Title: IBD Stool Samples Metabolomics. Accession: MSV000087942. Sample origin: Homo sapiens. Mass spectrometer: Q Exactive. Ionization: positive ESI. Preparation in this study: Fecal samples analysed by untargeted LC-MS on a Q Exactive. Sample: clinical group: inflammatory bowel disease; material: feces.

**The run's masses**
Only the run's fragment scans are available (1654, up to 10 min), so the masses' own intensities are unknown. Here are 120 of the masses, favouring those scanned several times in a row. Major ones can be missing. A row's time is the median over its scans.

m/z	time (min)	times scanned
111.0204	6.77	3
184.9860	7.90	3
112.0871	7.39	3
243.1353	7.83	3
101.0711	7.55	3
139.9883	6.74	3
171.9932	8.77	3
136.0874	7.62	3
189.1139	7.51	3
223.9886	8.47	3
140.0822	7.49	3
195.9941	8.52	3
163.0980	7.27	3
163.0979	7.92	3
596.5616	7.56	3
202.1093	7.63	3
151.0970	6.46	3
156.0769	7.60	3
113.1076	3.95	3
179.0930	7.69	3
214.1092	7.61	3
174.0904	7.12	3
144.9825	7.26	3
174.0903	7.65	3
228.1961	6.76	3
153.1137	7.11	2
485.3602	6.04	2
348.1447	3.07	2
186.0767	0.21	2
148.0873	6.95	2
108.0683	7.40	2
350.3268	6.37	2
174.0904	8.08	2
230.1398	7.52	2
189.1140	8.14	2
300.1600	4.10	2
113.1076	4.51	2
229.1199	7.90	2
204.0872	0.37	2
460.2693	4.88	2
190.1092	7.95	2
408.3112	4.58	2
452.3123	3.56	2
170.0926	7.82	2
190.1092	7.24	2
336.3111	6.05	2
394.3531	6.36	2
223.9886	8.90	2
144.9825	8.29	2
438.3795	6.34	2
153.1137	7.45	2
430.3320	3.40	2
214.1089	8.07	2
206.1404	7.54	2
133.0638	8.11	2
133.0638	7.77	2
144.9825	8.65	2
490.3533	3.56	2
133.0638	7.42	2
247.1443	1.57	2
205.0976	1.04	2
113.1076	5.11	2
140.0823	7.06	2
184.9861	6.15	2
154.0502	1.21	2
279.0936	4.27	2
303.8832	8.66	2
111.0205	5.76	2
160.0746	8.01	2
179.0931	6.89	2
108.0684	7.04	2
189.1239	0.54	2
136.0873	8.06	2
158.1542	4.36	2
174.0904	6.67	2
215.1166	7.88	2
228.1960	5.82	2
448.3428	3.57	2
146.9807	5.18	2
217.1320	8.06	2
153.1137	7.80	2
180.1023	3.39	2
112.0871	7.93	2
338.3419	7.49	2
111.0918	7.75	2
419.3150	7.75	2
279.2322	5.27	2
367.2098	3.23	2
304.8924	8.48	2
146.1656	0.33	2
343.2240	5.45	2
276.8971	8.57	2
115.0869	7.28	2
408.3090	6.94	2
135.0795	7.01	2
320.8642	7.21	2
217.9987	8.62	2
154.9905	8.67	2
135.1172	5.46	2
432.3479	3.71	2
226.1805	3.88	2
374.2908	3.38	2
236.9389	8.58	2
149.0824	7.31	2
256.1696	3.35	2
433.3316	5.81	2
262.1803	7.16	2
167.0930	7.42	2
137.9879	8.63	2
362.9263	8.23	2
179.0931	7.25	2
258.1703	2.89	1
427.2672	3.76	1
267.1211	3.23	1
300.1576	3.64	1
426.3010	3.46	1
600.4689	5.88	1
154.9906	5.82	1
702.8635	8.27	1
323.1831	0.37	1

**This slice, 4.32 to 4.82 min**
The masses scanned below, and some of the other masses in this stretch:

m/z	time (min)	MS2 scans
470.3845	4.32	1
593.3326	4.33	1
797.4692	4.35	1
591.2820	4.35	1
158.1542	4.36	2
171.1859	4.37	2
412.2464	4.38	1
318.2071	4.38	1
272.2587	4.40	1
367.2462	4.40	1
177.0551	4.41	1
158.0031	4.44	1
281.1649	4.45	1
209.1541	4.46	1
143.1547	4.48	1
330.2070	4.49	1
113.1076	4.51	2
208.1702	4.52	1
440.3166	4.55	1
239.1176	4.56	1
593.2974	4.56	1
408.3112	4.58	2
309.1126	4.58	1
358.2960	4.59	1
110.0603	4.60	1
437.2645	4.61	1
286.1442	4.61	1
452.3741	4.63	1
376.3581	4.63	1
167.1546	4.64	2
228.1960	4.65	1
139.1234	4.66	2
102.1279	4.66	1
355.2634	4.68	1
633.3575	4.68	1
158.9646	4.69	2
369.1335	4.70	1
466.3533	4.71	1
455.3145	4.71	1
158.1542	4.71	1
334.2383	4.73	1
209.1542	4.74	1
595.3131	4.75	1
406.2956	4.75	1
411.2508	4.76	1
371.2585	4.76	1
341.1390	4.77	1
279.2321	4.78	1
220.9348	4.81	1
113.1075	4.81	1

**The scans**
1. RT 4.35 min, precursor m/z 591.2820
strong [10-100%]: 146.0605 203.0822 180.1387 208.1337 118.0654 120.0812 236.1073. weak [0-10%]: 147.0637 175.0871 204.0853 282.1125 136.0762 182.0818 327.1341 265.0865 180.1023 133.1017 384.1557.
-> Tentative composition C32H39N4O7+.
Peak assignments:
  m/z 118.0654 C8H8N+
  m/z 120.0812 C8H10N+
  m/z 133.1017 C10H13+
  m/z 136.0762 C8H10NO+
  m/z 146.0605 C9H8NO+
  m/z 175.0871 C10H11N2O+
  m/z 180.1023 C10H14NO2+
  m/z 180.1387 C11H18NO+
  m/z 182.0818 C9H12NO3+
  m/z 203.0822 C11H11N2O2+
  m/z 208.1337 C12H18NO2+
  m/z 236.1073 C16H14NO+
  m/z 265.0865 C17H13O3+
  m/z 282.1125 C17H16NO3+
  m/z 327.1341 C18H19N2O4+
  m/z 384.1557 C20H22N3O5+

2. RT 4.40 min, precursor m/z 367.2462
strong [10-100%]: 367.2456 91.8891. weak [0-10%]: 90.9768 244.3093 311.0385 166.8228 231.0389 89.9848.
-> Composition C19H36NaO5+; not identified further. Another ion of the same compound would help confirm this.

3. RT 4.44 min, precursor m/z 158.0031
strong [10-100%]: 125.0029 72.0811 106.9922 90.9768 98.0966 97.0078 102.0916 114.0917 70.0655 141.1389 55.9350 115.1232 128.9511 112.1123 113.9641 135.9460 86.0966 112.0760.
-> Formula: undetermined. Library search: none.

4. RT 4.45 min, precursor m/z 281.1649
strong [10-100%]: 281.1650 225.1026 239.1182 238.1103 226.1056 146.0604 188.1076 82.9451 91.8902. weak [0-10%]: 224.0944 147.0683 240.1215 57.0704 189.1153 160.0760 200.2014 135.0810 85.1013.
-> Tentative composition C18H21N2O+.
Peak assignments:
  m/z 57.0704 C4H9+
  m/z 85.1013 C6H13+
  m/z 135.0810 C9H11O+
  m/z 146.0604 C9H8NO+
  m/z 147.0683 C9H9NO+•
  m/z 160.0760 C10H10NO+
  m/z 188.1076 C12H14NO+
  m/z 224.0944 C14H12N2O+•
  m/z 225.1026 C14H13N2O+
  m/z 238.1103 C15H14N2O+•
  m/z 239.1182 C15H15N2O+
  m/z 281.1650 precursor

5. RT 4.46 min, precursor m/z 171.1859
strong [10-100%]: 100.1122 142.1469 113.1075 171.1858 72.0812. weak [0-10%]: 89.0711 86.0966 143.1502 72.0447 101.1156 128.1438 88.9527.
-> Likely formula C10H22N2 ([M+H]+, ion C10H23N2+).
Peak assignments:
  m/z 72.0812 C4H10N+
  m/z 86.0966 C5H12N+
  m/z 100.1122 C6H14N+
  m/z 113.1075 C6H13N2+
  m/z 128.1438 C8H18N+
  m/z 171.1858 precursor
Chance of each structure for C10H22N2 [M+H]+:
  N,N,N',N'-tetraethylethene-1,2-diamine, CCN(C=CN(CC)CC)CC (0.17)
  not listed (0.83)

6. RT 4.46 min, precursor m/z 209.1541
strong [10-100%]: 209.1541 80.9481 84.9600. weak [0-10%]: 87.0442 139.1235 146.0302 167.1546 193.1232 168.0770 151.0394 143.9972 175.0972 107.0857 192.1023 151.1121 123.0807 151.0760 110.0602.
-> Small ions: 167.1546 C10H19N2+, 151.1121 C10H15O+, 151.0760 C9H11O2+, 139.1235 C8H15N2+, 123.0807 C8H11O+, 107.0857 C8H11+, 87.0442 C4H7O2+. Formula: undetermined. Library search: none.

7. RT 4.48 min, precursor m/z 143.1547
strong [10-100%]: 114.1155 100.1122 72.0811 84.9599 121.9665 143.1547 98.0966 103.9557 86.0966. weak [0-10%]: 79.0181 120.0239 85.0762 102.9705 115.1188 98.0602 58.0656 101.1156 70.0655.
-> Likely formula C8H18N2 ([M+H]+, ion C8H19N2+).
Peak assignments:
  m/z 58.0656 C3H8N+
  m/z 70.0655 C4H8N+
  m/z 72.0811 C4H10N+
  m/z 85.0762 C4H9N2+
  m/z 86.0966 C5H12N+
  m/z 98.0966 C6H12N+
  m/z 100.1122 C6H14N+
  m/z 143.1547 precursor

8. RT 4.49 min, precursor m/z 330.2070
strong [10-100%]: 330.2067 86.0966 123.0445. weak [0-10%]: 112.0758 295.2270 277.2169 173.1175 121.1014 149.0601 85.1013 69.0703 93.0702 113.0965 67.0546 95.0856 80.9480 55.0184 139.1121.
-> Likely formula C20H27NO3 ([M+H]+, ion C20H28NO3+).
Peak assignments:
  m/z 55.0184 C3H3O+
  m/z 67.0546 C5H7+
  m/z 69.0703 C5H9+
  m/z 85.1013 C6H13+
  m/z 86.0966 C5H12N+
  m/z 93.0702 C7H9+
  m/z 95.0856 C7H11+
  m/z 112.0758 C6H10NO+
  m/z 113.0965 C7H13O+
  m/z 121.1014 C9H13+
  m/z 123.0445 C7H7O2+
  m/z 139.1121 C9H15O+
  m/z 149.0601 C9H9O2+
  m/z 173.1175 C9H17O3+
  m/z 330.2067 precursor
Chance of each structure for C20H27NO3 [M+H]+:
  O=C(C=CCCCCC=Cc1ccc(O)c(O)c1)N1CCCCC1 (in silico) (0.22)
  not listed (0.78)

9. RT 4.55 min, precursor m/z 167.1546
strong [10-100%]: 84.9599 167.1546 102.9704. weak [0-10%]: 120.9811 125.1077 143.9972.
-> Tentative composition C10H19N2+. This spectrum alone may not be enough to confirm it. Some main peaks are unassigned, so the spectrum may be mixed.

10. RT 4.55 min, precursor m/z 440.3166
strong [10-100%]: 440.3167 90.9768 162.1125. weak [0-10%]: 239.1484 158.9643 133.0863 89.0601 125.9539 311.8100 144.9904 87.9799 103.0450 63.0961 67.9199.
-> Tentative composition C28H42NO3+.

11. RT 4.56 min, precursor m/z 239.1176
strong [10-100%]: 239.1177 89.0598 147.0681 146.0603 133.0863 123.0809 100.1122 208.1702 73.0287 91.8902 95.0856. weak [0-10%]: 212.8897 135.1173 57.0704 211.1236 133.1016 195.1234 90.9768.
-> Tentative composition C15H15N2O+. A better scan would help confirm this.

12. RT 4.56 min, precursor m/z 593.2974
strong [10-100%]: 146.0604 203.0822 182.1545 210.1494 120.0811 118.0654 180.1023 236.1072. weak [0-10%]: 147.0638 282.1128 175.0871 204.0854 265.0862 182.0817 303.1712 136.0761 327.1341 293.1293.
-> Tentative composition C32H41N4O7+.
Peak assignments:
  m/z 118.0654 C8H8N+
  m/z 120.0811 C8H10N+
  m/z 136.0761 C8H10NO+
  m/z 146.0604 C9H8NO+
  m/z 175.0871 C10H11N2O+
  m/z 180.1023 C10H14NO2+
  m/z 182.0817 C9H12NO3+
  m/z 182.1545 C11H20NO+
  m/z 203.0822 C11H11N2O2+
  m/z 210.1494 C12H20NO2+
  m/z 236.1072 C16H14NO+
  m/z 265.0862 C17H13O3+
  m/z 282.1128 C17H16NO3+
  m/z 293.1293 C18H17N2O2+
  m/z 303.1712 C17H23N2O3+
  m/z 327.1341 C18H19N2O4+

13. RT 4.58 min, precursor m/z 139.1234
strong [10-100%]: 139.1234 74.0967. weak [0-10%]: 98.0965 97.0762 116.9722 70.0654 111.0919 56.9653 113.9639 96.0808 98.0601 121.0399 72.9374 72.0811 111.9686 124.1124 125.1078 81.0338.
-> Tentative composition C8H15N2+. A better scan would help confirm this.
Peak assignments:
  m/z 70.0654 C4H8N+
  m/z 72.0811 C4H10N+
  m/z 74.0967 C4H12N+
  m/z 96.0808 C6H10N+
  m/z 97.0762 C5H9N2+
  m/z 98.0965 C6H12N+
  m/z 111.0919 C6H11N2+
  m/z 125.1078 C7H13N2+
  m/z 139.1234 precursor

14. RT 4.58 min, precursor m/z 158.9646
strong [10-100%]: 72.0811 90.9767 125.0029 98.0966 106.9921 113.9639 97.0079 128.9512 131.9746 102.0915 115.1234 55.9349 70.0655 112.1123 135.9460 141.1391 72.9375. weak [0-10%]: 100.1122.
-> Formula: undetermined. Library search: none.

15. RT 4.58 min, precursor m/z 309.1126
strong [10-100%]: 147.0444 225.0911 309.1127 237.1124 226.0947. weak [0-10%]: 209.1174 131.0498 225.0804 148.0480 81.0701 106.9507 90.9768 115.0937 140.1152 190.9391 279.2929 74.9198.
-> Likely formula C19H16O4 ([M+H]+, ion C19H17O4+). Likely class: Coumarins and derivatives. A better scan would help confirm this.
Peak assignments:
  m/z 81.0701 C6H9+
  m/z 131.0498 C9H7O+
  m/z 147.0444 C9H7O2+
  m/z 225.0911 C15H13O2+
  m/z 309.1127 precursor

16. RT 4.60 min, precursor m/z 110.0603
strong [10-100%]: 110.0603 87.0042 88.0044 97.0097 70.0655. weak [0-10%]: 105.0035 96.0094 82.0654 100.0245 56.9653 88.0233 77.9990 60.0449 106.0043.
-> Tentative composition C6H8NO+. This spectrum alone may not be enough to confirm it.

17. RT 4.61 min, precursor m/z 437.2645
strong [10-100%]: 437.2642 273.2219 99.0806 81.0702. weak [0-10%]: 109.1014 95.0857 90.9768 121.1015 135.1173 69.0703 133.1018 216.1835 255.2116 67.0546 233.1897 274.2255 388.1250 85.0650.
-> Small ions: 135.1173 C10H15+, 133.1018 C10H13+, 121.1015 C9H13+, 109.1014 C8H13+, 99.0806 C6H11O+, 95.0857 C7H11+, 85.0650 C5H9O+, 81.0702 C6H9+, 69.0703 C5H9+, 67.0546 C5H7+. Tentative formulas, best first: C23H37N2O6+, score 0.14. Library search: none.

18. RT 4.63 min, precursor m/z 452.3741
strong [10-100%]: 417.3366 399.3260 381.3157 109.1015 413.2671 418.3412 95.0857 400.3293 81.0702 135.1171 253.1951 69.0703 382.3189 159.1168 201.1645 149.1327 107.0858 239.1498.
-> Likely formula C27H46O4 ([M+NH4]+, ion C27H50NO4+).
Peak assignments:
  m/z 69.0703 C5H9+
  m/z 81.0702 C6H9+
  m/z 95.0857 C7H11+
  m/z 107.0858 C8H11+
  m/z 109.1015 C8H13+
  m/z 135.1171 C10H15+
  m/z 149.1327 C11H17+
  m/z 159.1168 C12H15+
  m/z 201.1645 C15H21+
  m/z 381.3157 C27H41O+
  m/z 399.3260 C27H43O2+
  m/z 417.3366 C27H45O3+
Chance of each structure for C27H46O4 [M+NH4]+:
  3alpha,7alpha,12alpha-trihydroxy-5beta-cholestan-26-al, CC(C=O)CCCC(C)C1CCC2C3C(O)CC4CC(O)CCC4(C)C3CC(O)C12C (0.12)
  5-Cholestene-3beta,7alpha,12alpha,25-tetrol, CC(CCCC(C)(C)O)C1CCC2C3C(O)C=C4CC(O)CCC4(C)C3CC(O)C12C (0.04)
  CC(CCC(O)C(C)(C)O)C1CCC2C3C(O)CC4CC(=O)CCC4(C)C3CCC12C (0.03)
  not listed (0.81)

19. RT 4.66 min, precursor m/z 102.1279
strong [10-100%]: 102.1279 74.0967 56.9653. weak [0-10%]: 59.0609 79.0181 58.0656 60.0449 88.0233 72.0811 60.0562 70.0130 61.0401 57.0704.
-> Likely formula C6H15N ([M+H]+, ion C6H16N+).

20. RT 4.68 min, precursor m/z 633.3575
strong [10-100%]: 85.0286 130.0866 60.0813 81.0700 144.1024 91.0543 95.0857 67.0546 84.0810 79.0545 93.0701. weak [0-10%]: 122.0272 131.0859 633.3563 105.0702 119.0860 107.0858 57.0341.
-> Small ions: 144.1024 C7H14NO2+, 131.0859 C10H11+, 130.0866 C6H12NO2+, 119.0860 C9H11+, 107.0858 C8H11+, 105.0702 C8H9+, 95.0857 C7H11+, 93.0701 C7H9+, 91.0543 C7H7+, 85.0286 C4H5O2+, 84.0810 C5H10N+, 81.0700 C6H9+, 79.0545 C6H7+, 67.0546 C5H7+, 60.0813 C3H10N+, 57.0341 C3H5O+. Often a marker: 91.0543 (benzyl or tropylium), 85.0286 (the acylcarnitine marker); isomers are possible. Tentative formulas, best first: C34H53N2O7S+, score 0.44. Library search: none.

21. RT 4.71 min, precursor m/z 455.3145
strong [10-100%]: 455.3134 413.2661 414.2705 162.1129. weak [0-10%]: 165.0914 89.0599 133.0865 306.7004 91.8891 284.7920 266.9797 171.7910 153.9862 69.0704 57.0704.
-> Tentative composition C27H44NaO4+. Another ion of the same compound would help confirm this.
Peak assignments:
  m/z 57.0704 C4H9+
  m/z 69.0704 C5H9+
  m/z 165.0914 C10H13O2+
  m/z 413.2661 C24H38NaO4+
  m/z 455.3134 precursor

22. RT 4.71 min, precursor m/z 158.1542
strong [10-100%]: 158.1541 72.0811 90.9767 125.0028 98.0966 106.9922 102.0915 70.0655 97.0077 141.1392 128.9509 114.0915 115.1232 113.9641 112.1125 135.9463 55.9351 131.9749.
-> Likely formula C9H19NO ([M+H]+, ion C9H20NO+).

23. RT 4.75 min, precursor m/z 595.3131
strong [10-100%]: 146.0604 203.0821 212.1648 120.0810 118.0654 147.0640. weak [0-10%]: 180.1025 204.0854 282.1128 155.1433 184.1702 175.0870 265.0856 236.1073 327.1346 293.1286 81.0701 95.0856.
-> Small ions: 155.1433 C10H19O+, 120.0810 C8H10N+, 118.0654 C8H8N+. Tentative formulas, best first: C32H43N4O7+, score 0.19. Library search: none.

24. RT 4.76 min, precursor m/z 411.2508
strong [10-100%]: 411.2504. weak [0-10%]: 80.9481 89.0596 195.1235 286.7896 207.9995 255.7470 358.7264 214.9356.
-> Tentative composition C24H36NaO4+. A better scan would help confirm this.

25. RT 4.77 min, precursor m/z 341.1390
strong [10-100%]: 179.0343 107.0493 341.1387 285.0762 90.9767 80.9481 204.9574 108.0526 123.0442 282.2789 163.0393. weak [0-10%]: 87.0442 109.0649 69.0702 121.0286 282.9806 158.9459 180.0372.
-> Likely formula C20H20O5 ([M+H]+, ion C20H21O5+).
Peak assignments:
  m/z 69.0702 C5H9+
  m/z 87.0442 C4H7O2+
  m/z 107.0493 C7H7O+
  m/z 109.0649 C7H9O+
  m/z 121.0286 C7H5O2+
  m/z 123.0442 C7H7O2+
  m/z 163.0393 C9H7O3+
  m/z 179.0343 C9H7O4+
  m/z 285.0762 C16H13O5+
  m/z 341.1387 precursor
Chance of each structure for C20H20O5 [M+H]+:
  CC(C)=CCc1c(O)cc(O)c2c1OCC(c1ccc(O)cc1)C2=O (0.18)
  Dihydrowighteone, CC(C)=CCc1c(O)cc2c(c1O)C(=O)C(c1ccc(O)cc1)CO2 (0.16)
  CC(C)=CCc1c(O)cc(O)c2c1OC(c1ccc(O)cc1)C(=O)C2 (0.09)
  CC(C)=CCc1c(O)cc2c(c1O)CC(O)=C(c1ccc(O)cc1)O2 (0.06)
  not listed (0.51)

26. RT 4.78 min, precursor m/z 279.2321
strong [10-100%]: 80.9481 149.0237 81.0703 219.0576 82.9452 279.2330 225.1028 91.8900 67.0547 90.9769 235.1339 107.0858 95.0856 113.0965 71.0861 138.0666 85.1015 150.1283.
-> Composition C18H31O2+; not identified further.

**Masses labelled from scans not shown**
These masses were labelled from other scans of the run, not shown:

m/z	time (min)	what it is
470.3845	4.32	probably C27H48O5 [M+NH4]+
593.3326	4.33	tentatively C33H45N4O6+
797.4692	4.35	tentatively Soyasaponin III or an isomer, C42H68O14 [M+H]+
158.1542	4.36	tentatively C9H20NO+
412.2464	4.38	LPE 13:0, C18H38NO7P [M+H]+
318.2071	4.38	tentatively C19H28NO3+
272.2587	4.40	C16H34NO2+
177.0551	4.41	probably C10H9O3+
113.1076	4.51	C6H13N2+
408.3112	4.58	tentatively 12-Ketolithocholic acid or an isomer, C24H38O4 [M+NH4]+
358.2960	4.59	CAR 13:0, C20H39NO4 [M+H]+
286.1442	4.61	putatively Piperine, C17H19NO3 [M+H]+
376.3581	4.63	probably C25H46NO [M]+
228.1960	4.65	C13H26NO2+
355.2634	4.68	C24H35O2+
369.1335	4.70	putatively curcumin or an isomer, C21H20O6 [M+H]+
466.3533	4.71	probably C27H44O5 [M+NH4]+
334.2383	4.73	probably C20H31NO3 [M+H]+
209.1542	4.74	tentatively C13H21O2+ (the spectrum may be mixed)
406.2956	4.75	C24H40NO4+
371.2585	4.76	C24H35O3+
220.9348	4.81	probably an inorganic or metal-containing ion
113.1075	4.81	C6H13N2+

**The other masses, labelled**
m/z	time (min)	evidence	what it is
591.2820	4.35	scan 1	tentatively C32H39N4O7+
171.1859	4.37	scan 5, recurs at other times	probably C10H22N2 [M+H]+ (perhaps background, or a peak's tail)
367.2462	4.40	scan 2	probably C19H36NaO5+
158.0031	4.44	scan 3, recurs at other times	unknown (perhaps background, or a peak's tail)
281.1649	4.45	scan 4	tentatively C18H21N2O+
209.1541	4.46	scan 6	unknown
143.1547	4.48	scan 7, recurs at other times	probably C8H18N2 [M+H]+ (perhaps background, or a peak's tail)
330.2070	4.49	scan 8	probably C20H27NO3 [M+H]+
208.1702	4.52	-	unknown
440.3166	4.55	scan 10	tentatively C28H42NO3+
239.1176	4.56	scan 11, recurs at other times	tentatively C15H15N2O+ (perhaps background, or a peak's tail)
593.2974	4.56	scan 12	tentatively C32H41N4O7+
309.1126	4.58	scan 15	probably C19H16O4 [M+H]+
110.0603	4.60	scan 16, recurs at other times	tentatively C6H8NO+ (perhaps background, or a peak's tail)
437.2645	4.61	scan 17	unknown
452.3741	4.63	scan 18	probably C27H46O4 [M+NH4]+
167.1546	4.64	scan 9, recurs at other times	tentatively C10H19N2+ (the spectrum may be mixed) (perhaps background, or a peak's tail)
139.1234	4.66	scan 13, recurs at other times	tentatively C8H15N2+ (perhaps background, or a peak's tail)
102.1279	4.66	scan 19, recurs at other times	probably C6H15N [M+H]+ (perhaps background, or a peak's tail)
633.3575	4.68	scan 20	unknown
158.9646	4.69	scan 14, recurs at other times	unknown (perhaps background, or a peak's tail)
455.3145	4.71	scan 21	tentatively C27H44NaO4+
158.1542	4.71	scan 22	probably C9H19NO [M+H]+
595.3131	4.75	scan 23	unknown
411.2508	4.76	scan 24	tentatively C24H36NaO4+
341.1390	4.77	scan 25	probably C20H20O5 [M+H]+
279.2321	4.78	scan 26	probably C18H31O2+